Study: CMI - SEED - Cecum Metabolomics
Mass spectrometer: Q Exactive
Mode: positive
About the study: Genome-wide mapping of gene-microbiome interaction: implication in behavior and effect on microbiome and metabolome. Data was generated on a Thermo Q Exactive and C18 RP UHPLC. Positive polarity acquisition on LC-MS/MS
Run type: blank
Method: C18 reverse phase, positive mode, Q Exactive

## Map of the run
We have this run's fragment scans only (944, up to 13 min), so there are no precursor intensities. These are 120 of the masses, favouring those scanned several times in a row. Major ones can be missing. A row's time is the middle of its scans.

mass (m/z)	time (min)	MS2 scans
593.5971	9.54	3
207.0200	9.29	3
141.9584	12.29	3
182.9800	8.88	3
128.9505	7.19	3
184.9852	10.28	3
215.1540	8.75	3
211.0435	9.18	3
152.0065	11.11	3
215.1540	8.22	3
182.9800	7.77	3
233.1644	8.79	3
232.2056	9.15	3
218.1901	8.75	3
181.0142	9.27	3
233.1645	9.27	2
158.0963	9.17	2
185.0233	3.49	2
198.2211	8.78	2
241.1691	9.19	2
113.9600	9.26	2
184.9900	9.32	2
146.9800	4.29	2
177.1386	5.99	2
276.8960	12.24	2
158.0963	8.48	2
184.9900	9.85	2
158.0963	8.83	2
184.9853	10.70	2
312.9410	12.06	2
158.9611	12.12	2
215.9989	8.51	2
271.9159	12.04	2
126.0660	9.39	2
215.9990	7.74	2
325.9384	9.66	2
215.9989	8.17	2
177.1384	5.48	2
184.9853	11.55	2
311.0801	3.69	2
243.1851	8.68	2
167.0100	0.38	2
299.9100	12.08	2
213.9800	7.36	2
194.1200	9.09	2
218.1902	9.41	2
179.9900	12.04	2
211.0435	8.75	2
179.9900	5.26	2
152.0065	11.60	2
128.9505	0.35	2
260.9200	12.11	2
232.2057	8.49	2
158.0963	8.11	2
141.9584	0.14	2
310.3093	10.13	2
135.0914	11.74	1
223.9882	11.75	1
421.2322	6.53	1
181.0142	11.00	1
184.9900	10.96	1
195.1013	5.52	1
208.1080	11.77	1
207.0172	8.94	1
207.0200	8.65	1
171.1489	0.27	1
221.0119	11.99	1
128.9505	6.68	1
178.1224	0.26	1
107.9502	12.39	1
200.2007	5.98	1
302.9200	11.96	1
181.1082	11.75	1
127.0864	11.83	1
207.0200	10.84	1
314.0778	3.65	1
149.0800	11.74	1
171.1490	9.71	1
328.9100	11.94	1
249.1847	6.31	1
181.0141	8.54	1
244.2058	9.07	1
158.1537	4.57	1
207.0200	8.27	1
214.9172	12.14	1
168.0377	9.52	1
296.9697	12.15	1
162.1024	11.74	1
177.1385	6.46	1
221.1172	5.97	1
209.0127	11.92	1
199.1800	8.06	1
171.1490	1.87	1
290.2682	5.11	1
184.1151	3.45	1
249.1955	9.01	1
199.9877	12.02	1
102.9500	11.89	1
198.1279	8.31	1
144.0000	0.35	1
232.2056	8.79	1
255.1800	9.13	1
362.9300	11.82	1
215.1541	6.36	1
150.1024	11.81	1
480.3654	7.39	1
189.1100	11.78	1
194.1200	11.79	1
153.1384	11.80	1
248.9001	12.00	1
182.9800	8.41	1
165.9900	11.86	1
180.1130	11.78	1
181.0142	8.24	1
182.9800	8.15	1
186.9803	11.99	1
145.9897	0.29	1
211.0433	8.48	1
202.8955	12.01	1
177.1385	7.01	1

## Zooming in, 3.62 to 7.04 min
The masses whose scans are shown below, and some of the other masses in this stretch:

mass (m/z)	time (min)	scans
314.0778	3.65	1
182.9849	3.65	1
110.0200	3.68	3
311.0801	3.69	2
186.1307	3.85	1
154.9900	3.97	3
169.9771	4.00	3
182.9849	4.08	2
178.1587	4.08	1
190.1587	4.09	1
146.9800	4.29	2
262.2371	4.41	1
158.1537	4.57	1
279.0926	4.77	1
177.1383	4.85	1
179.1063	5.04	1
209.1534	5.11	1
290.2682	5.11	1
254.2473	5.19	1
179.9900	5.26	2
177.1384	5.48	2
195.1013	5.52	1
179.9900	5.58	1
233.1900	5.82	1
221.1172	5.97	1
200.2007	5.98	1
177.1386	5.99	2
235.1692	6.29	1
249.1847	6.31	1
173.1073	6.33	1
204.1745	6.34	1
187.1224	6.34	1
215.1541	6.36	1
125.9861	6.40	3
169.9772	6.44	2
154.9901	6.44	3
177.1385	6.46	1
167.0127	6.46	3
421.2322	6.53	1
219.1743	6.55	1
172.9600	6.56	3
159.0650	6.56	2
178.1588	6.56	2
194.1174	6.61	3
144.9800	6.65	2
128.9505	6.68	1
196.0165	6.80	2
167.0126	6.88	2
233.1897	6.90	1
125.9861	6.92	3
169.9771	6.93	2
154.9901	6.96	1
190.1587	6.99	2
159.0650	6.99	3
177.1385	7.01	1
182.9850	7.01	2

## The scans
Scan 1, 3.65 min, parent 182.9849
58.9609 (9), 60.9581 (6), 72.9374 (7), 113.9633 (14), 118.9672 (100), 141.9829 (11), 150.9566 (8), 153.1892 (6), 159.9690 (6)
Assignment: Likely inorganic or metal-containing ion.

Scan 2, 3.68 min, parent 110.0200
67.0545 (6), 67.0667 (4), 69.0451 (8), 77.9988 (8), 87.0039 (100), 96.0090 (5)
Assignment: Not annotated.

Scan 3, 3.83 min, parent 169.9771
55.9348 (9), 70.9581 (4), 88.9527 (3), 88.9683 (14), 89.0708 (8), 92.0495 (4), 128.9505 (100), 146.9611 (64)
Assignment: Likely inorganic or metal-containing ion.

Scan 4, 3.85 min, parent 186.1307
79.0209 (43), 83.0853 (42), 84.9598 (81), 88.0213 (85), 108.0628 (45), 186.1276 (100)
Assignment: The ion is C10H20NS+. This scan alone may not settle the call.

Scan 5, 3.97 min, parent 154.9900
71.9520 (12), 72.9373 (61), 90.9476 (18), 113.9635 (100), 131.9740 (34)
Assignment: Likely inorganic or metal-containing ion.

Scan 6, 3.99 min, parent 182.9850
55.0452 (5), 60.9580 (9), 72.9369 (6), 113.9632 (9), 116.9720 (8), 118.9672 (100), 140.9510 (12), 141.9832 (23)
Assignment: Likely inorganic or metal-containing ion.

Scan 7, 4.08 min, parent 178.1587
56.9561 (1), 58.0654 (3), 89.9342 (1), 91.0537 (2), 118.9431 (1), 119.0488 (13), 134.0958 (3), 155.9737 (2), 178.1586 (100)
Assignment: Best ion formula, uncertain: C12H20N+.

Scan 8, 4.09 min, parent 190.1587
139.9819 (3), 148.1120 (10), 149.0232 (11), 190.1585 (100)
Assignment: The ion is C13H20N+. This scan alone may not settle the call.

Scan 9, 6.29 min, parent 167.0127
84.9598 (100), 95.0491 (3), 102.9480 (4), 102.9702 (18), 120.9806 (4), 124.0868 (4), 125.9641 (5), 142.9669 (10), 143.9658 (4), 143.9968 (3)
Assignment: Likely inorganic or metal-containing ion.

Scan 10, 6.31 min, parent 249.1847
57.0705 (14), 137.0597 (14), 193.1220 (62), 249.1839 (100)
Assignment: Likely 3',5'-Bis(tert-butyl)-4'-hydroxyacetophenone, CC(=O)c1cc(C(C)(C)C)c(O)c(C(C)(C)C)c1 (C16H24O2, [M+H]+).
Peak assignments: 57.0705 C4H9+ (*C(C)(C)C) | 137.0597 C8H9O2+ | 193.1220 C12H17O2+ (*c1cc(C(C)=O)cc(C(C)(C)C)c1O) | 249.1839 C16H25O2+ precursor
Structure candidates for C16H24O2 [M+H]+, most likely first: 3',5'-Bis(tert-butyl)-4'-hydroxyacetophenone, CC(=O)c1cc(C(C)(C)C)c(O)c(C(C)(C)C)c1 (0.76) | 1-(3,5-ditert-butyl-2-hydroxyphenyl)ethanone, CC(=O)c1cc(C(C)(C)C)cc(C(C)(C)C)c1O (0.03) | 7-tert-butyl-2,2,8-trimethyl-3,4-dihydrochromen-6-ol, Cc1c2c(cc(O)c1C(C)(C)C)CCC(C)(C)O2 (0.03) | something else (0.18)

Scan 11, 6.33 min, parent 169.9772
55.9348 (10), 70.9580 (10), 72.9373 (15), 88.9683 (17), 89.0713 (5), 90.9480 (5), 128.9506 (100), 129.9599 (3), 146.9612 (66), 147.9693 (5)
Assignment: Likely inorganic or metal-containing ion.

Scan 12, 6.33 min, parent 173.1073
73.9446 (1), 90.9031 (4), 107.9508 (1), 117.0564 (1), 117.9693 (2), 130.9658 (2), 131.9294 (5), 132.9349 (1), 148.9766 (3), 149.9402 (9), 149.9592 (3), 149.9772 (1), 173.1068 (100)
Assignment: Likely inorganic or metal-containing ion.

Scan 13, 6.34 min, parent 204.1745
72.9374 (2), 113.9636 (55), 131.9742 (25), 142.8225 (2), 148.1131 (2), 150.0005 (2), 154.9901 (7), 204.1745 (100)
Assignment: Best ion formula, uncertain: C14H22N+. Another ion of the same compound would help confirm this.

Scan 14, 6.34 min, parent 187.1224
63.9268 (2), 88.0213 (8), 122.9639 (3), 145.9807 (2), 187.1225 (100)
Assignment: Best ion formula, uncertain: C12H15N2+. This scan alone may not settle the call.

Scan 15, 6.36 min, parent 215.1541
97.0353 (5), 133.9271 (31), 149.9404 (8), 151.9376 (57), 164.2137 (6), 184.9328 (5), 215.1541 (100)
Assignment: Likely inorganic or metal-containing ion.

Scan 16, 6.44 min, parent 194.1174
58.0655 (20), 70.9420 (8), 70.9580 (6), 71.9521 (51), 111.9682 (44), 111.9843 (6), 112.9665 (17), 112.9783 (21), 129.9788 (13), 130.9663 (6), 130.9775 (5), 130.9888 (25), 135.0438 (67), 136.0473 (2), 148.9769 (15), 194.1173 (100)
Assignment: Likely formula C11H16NO2 ([M]+, ion C11H16NO2+).

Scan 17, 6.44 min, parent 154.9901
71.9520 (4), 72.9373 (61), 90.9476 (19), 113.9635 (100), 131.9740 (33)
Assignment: Likely inorganic or metal-containing ion.

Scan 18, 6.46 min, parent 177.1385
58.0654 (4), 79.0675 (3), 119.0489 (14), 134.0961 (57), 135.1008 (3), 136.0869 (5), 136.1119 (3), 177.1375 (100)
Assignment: Likely formula C11H16N2 ([M+H]+, ion C11H17N2+).
Peak assignments: 58.0654 C3H8N+ | 134.0961 C9H12N+ (C2H5N lost) | 136.1119 C9H14N+ (C2H3N lost) | 177.1375 C11H17N2+ precursor
Structure candidates for C11H16N2 [M+H]+, most likely first: 1-(3-Methylphenyl)piperazine, Cc1cccc(N2CCNCC2)c1 (0.20) | 1-(4-methylphenyl)piperazine, Cc1ccc(N2CCNCC2)cc1 (0.05) | Ortho-Methylphenylpiperazine, Cc1ccccc1N1CCNCC1 (0.03) | 1-methyl-3-phenylpiperazine, CN1CCNC(c2ccccc2)C1 (0.03) | something else (0.69)

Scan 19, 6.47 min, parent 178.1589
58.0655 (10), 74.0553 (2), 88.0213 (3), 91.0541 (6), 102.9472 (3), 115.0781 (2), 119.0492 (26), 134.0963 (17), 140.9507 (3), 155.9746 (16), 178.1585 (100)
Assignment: Best ion formula, uncertain: C12H20N+.

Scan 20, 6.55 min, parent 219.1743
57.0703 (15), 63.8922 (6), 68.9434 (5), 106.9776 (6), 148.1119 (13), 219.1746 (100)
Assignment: The ion is C15H23O+.

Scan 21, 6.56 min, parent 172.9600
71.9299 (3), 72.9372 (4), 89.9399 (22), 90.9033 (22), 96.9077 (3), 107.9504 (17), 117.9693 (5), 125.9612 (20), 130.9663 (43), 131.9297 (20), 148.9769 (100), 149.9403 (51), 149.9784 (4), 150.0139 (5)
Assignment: Likely inorganic or metal-containing ion.

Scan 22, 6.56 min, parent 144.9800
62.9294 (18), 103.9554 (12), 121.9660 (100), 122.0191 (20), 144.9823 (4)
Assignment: Likely inorganic or metal-containing ion.

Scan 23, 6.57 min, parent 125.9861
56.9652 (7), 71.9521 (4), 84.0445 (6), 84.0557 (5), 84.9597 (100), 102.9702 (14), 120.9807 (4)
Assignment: Reads as calcium adduct ion (CaC3H4NO2+).

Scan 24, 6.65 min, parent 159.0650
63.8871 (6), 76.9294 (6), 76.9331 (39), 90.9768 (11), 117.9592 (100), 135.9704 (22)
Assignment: Likely inorganic or metal-containing ion.

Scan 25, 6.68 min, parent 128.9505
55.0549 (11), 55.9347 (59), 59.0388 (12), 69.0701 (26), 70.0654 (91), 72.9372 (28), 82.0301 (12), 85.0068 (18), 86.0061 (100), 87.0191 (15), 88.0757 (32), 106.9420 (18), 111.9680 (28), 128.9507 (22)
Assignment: Reads as iron adduct ion (FeC2H3NO2+). This scan alone may not settle the call.

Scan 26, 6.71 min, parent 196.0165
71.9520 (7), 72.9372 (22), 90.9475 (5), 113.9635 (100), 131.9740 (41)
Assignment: Likely inorganic or metal-containing ion.

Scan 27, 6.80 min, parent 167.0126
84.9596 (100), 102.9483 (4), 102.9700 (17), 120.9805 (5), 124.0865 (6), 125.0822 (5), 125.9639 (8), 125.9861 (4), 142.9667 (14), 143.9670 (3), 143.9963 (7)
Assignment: Likely inorganic or metal-containing ion.

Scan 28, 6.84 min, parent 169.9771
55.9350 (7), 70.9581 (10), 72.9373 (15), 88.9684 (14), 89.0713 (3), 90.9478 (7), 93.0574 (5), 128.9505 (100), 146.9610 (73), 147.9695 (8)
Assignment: Likely inorganic or metal-containing ion.

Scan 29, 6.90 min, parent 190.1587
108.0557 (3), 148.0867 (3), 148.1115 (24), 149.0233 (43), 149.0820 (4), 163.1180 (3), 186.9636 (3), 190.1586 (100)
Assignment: The ion is C13H20N+.

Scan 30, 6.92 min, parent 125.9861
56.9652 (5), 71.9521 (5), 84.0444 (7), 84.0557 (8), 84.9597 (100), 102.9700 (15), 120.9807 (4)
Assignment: Reads as calcium adduct ion (CaC3H4NO2+).

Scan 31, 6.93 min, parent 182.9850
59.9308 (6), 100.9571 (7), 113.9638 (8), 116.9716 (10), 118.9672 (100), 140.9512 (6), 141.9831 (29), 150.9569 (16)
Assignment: Likely inorganic or metal-containing ion.

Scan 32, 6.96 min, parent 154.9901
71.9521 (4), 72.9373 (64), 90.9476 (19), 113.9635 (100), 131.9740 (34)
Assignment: Likely inorganic or metal-containing ion.

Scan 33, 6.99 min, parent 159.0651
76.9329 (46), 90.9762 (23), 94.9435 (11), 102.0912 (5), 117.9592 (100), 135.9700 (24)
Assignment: Likely inorganic or metal-containing ion.

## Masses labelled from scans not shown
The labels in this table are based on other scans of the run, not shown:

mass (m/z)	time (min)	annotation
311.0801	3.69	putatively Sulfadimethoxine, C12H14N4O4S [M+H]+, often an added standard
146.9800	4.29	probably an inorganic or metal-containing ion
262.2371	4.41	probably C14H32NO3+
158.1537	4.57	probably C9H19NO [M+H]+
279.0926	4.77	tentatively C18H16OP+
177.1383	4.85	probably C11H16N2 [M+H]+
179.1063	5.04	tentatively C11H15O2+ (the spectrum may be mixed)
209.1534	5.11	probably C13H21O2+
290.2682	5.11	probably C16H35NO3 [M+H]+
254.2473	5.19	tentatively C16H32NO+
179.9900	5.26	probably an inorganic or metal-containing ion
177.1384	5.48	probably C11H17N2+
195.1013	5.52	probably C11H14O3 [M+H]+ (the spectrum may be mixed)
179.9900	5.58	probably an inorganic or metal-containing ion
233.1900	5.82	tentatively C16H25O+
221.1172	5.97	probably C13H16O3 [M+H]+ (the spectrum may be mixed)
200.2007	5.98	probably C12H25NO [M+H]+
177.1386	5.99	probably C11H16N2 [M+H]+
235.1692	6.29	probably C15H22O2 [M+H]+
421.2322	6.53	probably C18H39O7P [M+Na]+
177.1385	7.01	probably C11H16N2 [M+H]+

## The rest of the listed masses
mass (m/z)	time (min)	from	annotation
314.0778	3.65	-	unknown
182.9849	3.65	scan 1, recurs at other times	probably an inorganic or metal-containing ion (perhaps background, or a peak's tail)
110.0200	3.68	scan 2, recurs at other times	unknown (perhaps background, or a peak's tail)
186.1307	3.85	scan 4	probably C10H20NS+
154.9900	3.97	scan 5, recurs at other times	probably an inorganic or metal-containing ion (perhaps background, or a peak's tail)
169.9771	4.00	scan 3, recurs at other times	probably an inorganic or metal-containing ion (perhaps background, or a peak's tail)
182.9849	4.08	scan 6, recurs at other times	probably an inorganic or metal-containing ion (perhaps background, or a peak's tail)
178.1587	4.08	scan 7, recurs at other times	tentatively C12H20N+ (perhaps background, or a peak's tail)
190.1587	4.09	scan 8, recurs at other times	probably C13H20N+ (perhaps background, or a peak's tail)
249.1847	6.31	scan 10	likely 3',5'-Bis(tert-butyl)-4'-hydroxyacetophenone, C16H24O2 [M+H]+, usually a lab contaminant
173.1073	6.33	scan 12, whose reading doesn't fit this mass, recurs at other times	unknown (perhaps background, or a peak's tail)
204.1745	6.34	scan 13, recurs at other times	tentatively C14H22N+ (perhaps background, or a peak's tail)
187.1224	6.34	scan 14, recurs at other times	tentatively C12H15N2+ (perhaps background, or a peak's tail)
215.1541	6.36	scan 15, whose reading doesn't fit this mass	unknown
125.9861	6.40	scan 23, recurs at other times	probably a calcium adduct ion (perhaps background, or a peak's tail)
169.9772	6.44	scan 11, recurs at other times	probably an inorganic or metal-containing ion (perhaps background, or a peak's tail)
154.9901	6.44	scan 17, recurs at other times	probably an inorganic or metal-containing ion (perhaps background, or a peak's tail)
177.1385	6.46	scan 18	probably C11H16N2 [M+H]+
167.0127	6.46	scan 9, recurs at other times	probably an inorganic or metal-containing ion (perhaps background, or a peak's tail)
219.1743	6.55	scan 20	probably C15H23O+
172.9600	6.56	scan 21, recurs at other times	probably an inorganic or metal-containing ion (perhaps background, or a peak's tail)
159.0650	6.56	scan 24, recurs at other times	probably an inorganic or metal-containing ion (perhaps background, or a peak's tail)
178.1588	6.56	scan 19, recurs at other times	tentatively C12H20N+ (perhaps background, or a peak's tail)
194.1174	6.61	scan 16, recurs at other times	probably C11H16NO2 [M]+ (perhaps background, or a peak's tail)
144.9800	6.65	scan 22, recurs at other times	probably an inorganic or metal-containing ion (perhaps background, or a peak's tail)
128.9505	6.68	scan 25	probably an iron adduct ion
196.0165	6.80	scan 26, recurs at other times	probably an inorganic or metal-containing ion (perhaps background, or a peak's tail)
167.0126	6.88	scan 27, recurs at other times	probably an inorganic or metal-containing ion (perhaps background, or a peak's tail)
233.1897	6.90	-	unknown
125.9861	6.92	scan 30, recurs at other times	probably a calcium adduct ion (perhaps background, or a peak's tail)
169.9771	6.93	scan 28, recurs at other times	probably an inorganic or metal-containing ion (perhaps background, or a peak's tail)
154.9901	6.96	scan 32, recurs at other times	probably an inorganic or metal-containing ion (perhaps background, or a peak's tail)
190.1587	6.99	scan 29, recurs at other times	probably C13H20N+ (perhaps background, or a peak's tail)
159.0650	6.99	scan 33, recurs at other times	probably an inorganic or metal-containing ion (perhaps background, or a peak's tail)
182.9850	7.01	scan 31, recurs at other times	probably an inorganic or metal-containing ion (perhaps background, or a peak's tail)